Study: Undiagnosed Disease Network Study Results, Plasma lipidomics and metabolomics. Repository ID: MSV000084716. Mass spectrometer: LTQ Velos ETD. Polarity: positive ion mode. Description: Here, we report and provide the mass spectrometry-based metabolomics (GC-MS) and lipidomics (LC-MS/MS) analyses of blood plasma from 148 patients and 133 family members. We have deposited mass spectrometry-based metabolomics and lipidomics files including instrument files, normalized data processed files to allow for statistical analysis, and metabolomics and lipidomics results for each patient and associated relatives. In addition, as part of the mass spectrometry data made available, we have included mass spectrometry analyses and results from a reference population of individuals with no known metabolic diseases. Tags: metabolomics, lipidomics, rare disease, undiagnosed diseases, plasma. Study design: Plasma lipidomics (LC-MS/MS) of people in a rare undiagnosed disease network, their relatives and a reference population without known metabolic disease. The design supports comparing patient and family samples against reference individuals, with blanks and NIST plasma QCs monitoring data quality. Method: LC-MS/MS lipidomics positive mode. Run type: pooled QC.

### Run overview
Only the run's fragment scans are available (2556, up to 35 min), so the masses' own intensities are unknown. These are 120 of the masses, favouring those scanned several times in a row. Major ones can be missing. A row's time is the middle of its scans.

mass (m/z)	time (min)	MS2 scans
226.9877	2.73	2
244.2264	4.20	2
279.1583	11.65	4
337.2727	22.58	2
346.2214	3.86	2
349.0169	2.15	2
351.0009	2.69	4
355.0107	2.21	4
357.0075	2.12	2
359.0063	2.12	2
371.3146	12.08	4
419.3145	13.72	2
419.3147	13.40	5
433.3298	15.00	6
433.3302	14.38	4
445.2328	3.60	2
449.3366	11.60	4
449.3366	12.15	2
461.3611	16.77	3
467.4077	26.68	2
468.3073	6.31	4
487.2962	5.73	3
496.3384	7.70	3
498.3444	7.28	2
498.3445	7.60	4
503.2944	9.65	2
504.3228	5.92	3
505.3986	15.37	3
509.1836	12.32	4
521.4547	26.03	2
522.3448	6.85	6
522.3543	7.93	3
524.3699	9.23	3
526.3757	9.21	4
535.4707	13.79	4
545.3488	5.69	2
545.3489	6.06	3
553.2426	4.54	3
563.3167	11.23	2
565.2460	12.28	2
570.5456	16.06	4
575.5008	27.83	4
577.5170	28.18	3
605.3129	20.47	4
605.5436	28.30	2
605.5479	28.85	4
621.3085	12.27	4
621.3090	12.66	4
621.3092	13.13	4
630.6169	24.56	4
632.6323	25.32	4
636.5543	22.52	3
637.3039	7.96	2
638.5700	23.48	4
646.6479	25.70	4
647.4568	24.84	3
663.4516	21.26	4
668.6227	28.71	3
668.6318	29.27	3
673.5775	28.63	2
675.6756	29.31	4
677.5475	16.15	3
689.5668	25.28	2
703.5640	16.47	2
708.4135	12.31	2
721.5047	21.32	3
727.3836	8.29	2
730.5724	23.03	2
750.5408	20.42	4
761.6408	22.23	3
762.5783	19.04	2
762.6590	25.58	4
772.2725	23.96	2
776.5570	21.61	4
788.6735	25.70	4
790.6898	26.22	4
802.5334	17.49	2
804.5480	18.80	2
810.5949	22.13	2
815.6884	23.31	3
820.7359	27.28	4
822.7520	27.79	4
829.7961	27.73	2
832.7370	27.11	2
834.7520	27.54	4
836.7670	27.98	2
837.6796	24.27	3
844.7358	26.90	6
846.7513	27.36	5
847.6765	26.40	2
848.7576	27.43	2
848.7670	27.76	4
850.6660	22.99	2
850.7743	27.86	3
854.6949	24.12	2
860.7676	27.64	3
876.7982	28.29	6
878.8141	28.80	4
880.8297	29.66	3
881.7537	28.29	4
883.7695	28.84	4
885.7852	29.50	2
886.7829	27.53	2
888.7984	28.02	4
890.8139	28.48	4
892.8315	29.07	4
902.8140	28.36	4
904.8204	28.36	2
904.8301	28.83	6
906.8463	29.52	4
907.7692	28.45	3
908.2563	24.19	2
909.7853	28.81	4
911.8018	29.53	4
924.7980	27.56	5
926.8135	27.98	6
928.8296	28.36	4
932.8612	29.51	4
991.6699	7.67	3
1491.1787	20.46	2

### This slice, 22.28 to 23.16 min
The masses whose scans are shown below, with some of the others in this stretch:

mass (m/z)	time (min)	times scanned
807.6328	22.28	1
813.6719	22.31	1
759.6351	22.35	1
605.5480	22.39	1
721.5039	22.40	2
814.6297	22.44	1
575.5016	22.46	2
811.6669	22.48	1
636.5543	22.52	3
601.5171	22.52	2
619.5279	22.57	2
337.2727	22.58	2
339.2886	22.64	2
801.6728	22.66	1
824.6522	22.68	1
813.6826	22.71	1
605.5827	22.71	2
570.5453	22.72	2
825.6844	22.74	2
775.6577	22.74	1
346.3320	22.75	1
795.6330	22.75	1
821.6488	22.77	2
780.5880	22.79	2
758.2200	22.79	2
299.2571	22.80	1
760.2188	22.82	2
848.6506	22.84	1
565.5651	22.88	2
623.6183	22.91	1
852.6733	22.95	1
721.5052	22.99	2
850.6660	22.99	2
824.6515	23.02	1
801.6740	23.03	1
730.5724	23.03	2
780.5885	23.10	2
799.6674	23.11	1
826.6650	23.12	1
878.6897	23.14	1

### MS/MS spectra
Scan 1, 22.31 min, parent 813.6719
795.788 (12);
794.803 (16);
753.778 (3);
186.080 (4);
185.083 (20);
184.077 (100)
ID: Tentative composition C47H92N2O6P+. What was isolated is the M+2 isotope of that ion.

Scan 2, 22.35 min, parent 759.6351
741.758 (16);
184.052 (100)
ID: Likely the lipid PE-Cer 41:1;O2 (C43H87N2O6P, [M+H]+).

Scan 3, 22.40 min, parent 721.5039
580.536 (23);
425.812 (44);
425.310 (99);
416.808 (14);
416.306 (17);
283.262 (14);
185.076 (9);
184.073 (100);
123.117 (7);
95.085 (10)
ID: Fragments with one fitting formula: 123.117 C9H15+.

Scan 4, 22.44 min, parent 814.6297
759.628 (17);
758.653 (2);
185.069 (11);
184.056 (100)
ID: Tentative composition C46H89NO8P+. Much of the strong signal is not assigned to this ion.

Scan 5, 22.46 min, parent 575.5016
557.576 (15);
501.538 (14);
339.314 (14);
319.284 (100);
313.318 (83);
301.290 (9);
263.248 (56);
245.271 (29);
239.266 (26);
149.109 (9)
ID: Tentative composition C37H67O4+. A better scan would help confirm this.

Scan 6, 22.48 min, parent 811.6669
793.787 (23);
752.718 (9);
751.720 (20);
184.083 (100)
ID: Likely the lipid SM 42:3;O2 (C47H91N2O6P, [M+H]+). A better scan would help confirm this.
Peak assignments:
184.083: C8H12N2O3+•

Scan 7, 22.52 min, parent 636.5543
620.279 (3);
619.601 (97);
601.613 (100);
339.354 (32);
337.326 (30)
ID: Tentative composition C39H74NO5+. A better scan would help confirm this. Much of the strong signal is not assigned to this ion.

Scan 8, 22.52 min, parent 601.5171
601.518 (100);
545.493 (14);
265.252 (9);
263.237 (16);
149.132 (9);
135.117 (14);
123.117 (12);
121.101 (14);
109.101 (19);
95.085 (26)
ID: Tentative composition C39H69O4+.
Peak assignments:
601.518: precursor
545.493: C36H65O3+
265.252: C18H33O+
263.237: C18H31O+
149.132: C11H17+
135.117: C10H15+
123.117: C9H15+
121.101: C9H13+
109.101: C8H13+
95.085: C7H11+

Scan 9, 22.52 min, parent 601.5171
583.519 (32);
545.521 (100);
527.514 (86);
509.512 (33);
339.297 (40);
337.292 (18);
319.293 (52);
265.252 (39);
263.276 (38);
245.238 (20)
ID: Tentative composition C39H69O4+. A better scan would help confirm this.

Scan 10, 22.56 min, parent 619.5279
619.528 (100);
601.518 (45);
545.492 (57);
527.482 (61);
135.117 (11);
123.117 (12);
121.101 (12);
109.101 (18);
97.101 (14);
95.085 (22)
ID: C39H71O5+; most likely C39H70O5 as [M+H]+. No structure assigned.
Peak assignments:
619.528: precursor
601.518: C39H69O4+
545.492: C36H65O3+
527.482: C36H63O2+
135.117: C10H15+
123.117: C9H15+
121.101: C9H13+
109.101: C8H13+
97.101: C7H13+
95.085: C7H11+

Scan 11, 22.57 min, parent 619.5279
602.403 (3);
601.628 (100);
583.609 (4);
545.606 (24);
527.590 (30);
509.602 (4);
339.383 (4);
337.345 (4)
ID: Ion formula C39H71O5+; adduct and structure open. A better scan would help confirm this. Much of the strong signal is not assigned to this ion.

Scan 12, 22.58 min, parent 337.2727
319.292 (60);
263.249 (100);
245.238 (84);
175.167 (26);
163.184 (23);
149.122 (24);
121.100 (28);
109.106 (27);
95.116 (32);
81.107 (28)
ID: Tentative composition C21H37O3+. Much of the strong signal is not assigned to this ion.

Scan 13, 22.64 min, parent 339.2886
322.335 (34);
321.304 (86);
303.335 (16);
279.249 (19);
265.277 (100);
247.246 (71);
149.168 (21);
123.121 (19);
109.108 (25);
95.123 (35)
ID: Tentative composition C21H39O3+. A better scan would help confirm this. Much of the strong signal is not assigned to this ion.

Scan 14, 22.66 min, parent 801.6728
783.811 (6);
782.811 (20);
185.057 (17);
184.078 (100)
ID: Tentative composition C46H92N2O6P+. What was isolated is the M+2 isotope of that ion.

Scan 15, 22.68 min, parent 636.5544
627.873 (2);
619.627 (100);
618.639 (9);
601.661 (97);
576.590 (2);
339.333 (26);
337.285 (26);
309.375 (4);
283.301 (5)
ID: Appears at about the same time as scan 10, and the two masses fit one molecule, C39H70O5, as [M+H]+ there and [M+NH4]+ here. Without that clue: Reads as inorganic or metal-containing ion.

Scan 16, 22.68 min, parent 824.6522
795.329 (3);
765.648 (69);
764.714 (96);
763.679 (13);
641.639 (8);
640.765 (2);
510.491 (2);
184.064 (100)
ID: Tentative composition C48H91NO7P+. A better scan would help confirm this.
Peak assignments:
765.648: C47H90O5P+

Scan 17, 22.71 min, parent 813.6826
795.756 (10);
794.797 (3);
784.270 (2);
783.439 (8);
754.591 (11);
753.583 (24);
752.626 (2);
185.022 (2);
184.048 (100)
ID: Ion formula C47H94N2O6P+; adduct and structure open. A better scan would help confirm this.

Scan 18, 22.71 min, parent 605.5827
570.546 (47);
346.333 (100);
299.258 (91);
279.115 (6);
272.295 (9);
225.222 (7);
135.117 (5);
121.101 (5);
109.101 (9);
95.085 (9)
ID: Neutral losses: H2O + NH3 to 570.546. Fragments with one fitting formula: 109.101 C8H13+, 95.085 C7H11+.

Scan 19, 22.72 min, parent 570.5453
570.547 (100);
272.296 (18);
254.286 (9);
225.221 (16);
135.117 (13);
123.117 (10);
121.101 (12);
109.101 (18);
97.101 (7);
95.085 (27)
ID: Tentative composition C35H72NO4+. A better scan would help confirm this.
Peak assignments:
570.547: precursor
225.221: C15H29O+
135.117: C10H15+
123.117: C9H15+
121.101: C9H13+
109.101: C8H13+
97.101: C7H13+
95.085: C7H11+

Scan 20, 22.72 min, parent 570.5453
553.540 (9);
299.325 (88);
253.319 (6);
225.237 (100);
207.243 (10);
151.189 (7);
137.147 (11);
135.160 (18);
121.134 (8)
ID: Tentative composition C35H72NO4+. A better scan would help confirm this.

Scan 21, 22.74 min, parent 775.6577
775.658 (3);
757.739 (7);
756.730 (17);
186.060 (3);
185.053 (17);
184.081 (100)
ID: Tentative composition C44H90N2O6P+. What was isolated is the M+2 isotope of that ion.

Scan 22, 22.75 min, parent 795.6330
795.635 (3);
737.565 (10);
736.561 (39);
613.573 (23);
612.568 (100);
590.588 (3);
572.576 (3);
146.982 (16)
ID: C44H89N2NaO6P+; most likely C44H89N2O6P as [M+Na]+. No structure assigned. Class: Sphingolipids.
Peak assignments:
795.635: precursor
736.561: C41H80NNaO6P+
146.982: C2H5NaO4P+

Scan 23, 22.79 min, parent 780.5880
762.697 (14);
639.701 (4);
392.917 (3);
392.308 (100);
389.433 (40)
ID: Tentative composition C45H83NO7P+. Class: Glycerophospholipids. A better scan would help confirm this.

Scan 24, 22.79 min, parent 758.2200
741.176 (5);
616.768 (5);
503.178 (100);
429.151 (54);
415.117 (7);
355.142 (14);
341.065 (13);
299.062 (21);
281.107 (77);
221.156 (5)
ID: Reads as siloxane background ion. A better scan would help confirm this.

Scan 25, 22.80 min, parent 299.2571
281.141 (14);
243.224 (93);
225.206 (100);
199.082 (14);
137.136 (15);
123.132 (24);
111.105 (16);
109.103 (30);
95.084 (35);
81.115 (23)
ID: Tentative composition C18H35O3+. Much of the strong signal is not assigned to this ion.

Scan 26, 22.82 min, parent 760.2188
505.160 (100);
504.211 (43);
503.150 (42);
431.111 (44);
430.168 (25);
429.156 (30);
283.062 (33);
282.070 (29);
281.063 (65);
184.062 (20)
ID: Reads as siloxane background ion. A better scan would help confirm this.

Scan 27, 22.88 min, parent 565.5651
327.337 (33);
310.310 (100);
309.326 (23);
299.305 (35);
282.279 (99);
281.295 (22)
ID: Likely N-[2-(hexadecanoylamino)ethyl]octadecanamide, CCCCCCCCCCCCCCCCCC(=O)NCCNC(=O)CCCCCCCCCCCCCCC or a close isomer (C36H72N2O2, [M+H]+).
Peak assignments:
327.337: C20H43N2O+
310.310: C20H40NO+
309.326: C20H41N2+
299.305: C18H39N2O+
282.279: C18H36NO+
281.295: C18H37N2+

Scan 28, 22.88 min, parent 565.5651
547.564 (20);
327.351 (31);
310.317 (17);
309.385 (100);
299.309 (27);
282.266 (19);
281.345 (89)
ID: Ion formula C36H73N2O2+; adduct and structure open. A better scan would help confirm this. Much of the strong signal is not assigned to this ion.

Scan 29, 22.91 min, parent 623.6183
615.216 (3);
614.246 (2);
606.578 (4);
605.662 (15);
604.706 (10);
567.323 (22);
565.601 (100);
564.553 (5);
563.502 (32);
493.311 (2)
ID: Reads as inorganic or metal-containing ion. A better scan would help confirm this.

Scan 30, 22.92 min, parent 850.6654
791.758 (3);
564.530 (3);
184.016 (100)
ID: C50H93NO7P+; most likely C50H92NO7P as [M+H]+. No structure assigned. A better scan would help confirm this.
Peak assignments:
184.016: C7H7NO3P+

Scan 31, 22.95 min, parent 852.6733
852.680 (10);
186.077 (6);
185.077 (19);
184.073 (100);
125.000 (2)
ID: Likely the lipid PC O-42:5 (C50H92NO7P, [M+H]+). What was isolated is the M+2 isotope of that ion.

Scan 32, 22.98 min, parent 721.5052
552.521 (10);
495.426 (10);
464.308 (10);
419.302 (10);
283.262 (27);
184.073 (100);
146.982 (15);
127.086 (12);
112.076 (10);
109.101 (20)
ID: Fragments with one fitting formula: 112.076 C6H10NO+, 109.101 C8H13+.

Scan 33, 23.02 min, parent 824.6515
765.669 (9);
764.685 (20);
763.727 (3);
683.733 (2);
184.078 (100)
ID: Tentative composition C48H91NO7P+. A better scan would help confirm this. Much of the strong signal is not assigned to this ion.

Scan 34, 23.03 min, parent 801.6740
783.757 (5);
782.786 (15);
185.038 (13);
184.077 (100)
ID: Tentative composition C46H92N2O6P+. What was isolated is the M+2 isotope of that ion.

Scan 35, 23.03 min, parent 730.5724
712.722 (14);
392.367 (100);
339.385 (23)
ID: Ion formula C41H81NO7P+; adduct and structure open. A better scan would help confirm this.

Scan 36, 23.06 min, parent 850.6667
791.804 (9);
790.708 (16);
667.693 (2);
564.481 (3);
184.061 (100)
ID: A weak lead: PC 42:3, C50H94NO8P, [M+H-H2O]+. A better scan would help confirm this.
Peak assignments:
184.061: C8H10NO4+

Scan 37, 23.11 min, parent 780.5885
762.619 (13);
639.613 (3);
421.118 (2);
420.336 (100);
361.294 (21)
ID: Tentative composition C45H83NO7P+.

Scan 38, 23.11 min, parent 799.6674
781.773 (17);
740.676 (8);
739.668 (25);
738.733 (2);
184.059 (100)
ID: Tentative composition C46H92N2O6P+. A better scan would help confirm this.

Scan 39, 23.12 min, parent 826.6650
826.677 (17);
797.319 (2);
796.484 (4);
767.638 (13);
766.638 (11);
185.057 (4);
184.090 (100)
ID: Tentative composition C48H93NO7P+. A better scan would help confirm this.

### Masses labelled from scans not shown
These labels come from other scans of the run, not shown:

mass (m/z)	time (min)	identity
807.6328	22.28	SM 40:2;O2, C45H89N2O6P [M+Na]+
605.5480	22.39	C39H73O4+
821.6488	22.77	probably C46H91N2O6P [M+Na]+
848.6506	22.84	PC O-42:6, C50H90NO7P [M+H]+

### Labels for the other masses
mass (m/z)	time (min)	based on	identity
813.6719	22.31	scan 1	perhaps an isotope peak of C47H92N2O6P+
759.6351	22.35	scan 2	likely PE-Cer 41:1;O2, C43H87N2O6P [M+H]+
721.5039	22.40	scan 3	unassigned
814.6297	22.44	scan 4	tentatively C46H89NO8P+ (the spectrum may be mixed)
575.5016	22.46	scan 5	tentatively C37H67O4+
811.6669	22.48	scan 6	likely SM 42:3;O2, C47H91N2O6P [M+H]+
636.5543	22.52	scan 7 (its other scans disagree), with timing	probably [M+NH4]+ of the molecule that gives 619.5279 (C39H70O5)
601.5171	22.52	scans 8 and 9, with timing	probably [M+H-H2O]+ of the molecule that gives 619.5279 (C39H70O5)
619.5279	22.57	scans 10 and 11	probably C39H70O5 [M+H]+
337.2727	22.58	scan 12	tentatively C21H37O3+ (the spectrum may be mixed)
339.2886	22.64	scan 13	tentatively C21H39O3+ (the spectrum may be mixed)
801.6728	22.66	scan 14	perhaps an isotope peak of C46H92N2O6P+
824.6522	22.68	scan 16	tentatively C48H91NO7P+
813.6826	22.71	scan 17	probably C47H94N2O6P+
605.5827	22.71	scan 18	unassigned
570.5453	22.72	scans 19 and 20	tentatively C35H72NO4+
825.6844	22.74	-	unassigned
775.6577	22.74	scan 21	perhaps an isotope peak of C44H90N2O6P+
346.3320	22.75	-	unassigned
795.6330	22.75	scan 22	probably C44H89N2O6P [M+Na]+
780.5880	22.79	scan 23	tentatively C45H83NO7P+
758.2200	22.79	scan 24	probably a siloxane background ion
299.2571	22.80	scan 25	tentatively C18H35O3+ (the spectrum may be mixed)
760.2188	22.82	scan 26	probably a siloxane background ion
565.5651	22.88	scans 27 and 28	likely N-[2-(hexadecanoylamino)ethyl]octadecanamide or an isomer, C36H72N2O2 [M+H]+, usually a lab contaminant
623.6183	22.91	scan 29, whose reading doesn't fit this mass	unassigned
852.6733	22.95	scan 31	perhaps an isotope peak of C50H93NO7P+
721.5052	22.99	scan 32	unassigned
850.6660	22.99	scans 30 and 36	tentatively PC 42:3, C50H94NO8P [M+H-H2O]+
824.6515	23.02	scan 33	tentatively C48H91NO7P+ (the spectrum may be mixed)
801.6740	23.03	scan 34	perhaps an isotope peak of C46H92N2O6P+
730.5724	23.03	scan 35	probably C41H81NO7P+
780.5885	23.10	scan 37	tentatively C45H83NO7P+
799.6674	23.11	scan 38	tentatively C46H92N2O6P+
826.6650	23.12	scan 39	tentatively C48H93NO7P+
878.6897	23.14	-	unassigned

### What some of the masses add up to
- At 22.57 min, 3 masses probably come from one molecule, C39H70O5: 619.5279 [M+H]+, 636.5543 [M+NH4]+ and 601.5171 [M+H-H2O]+.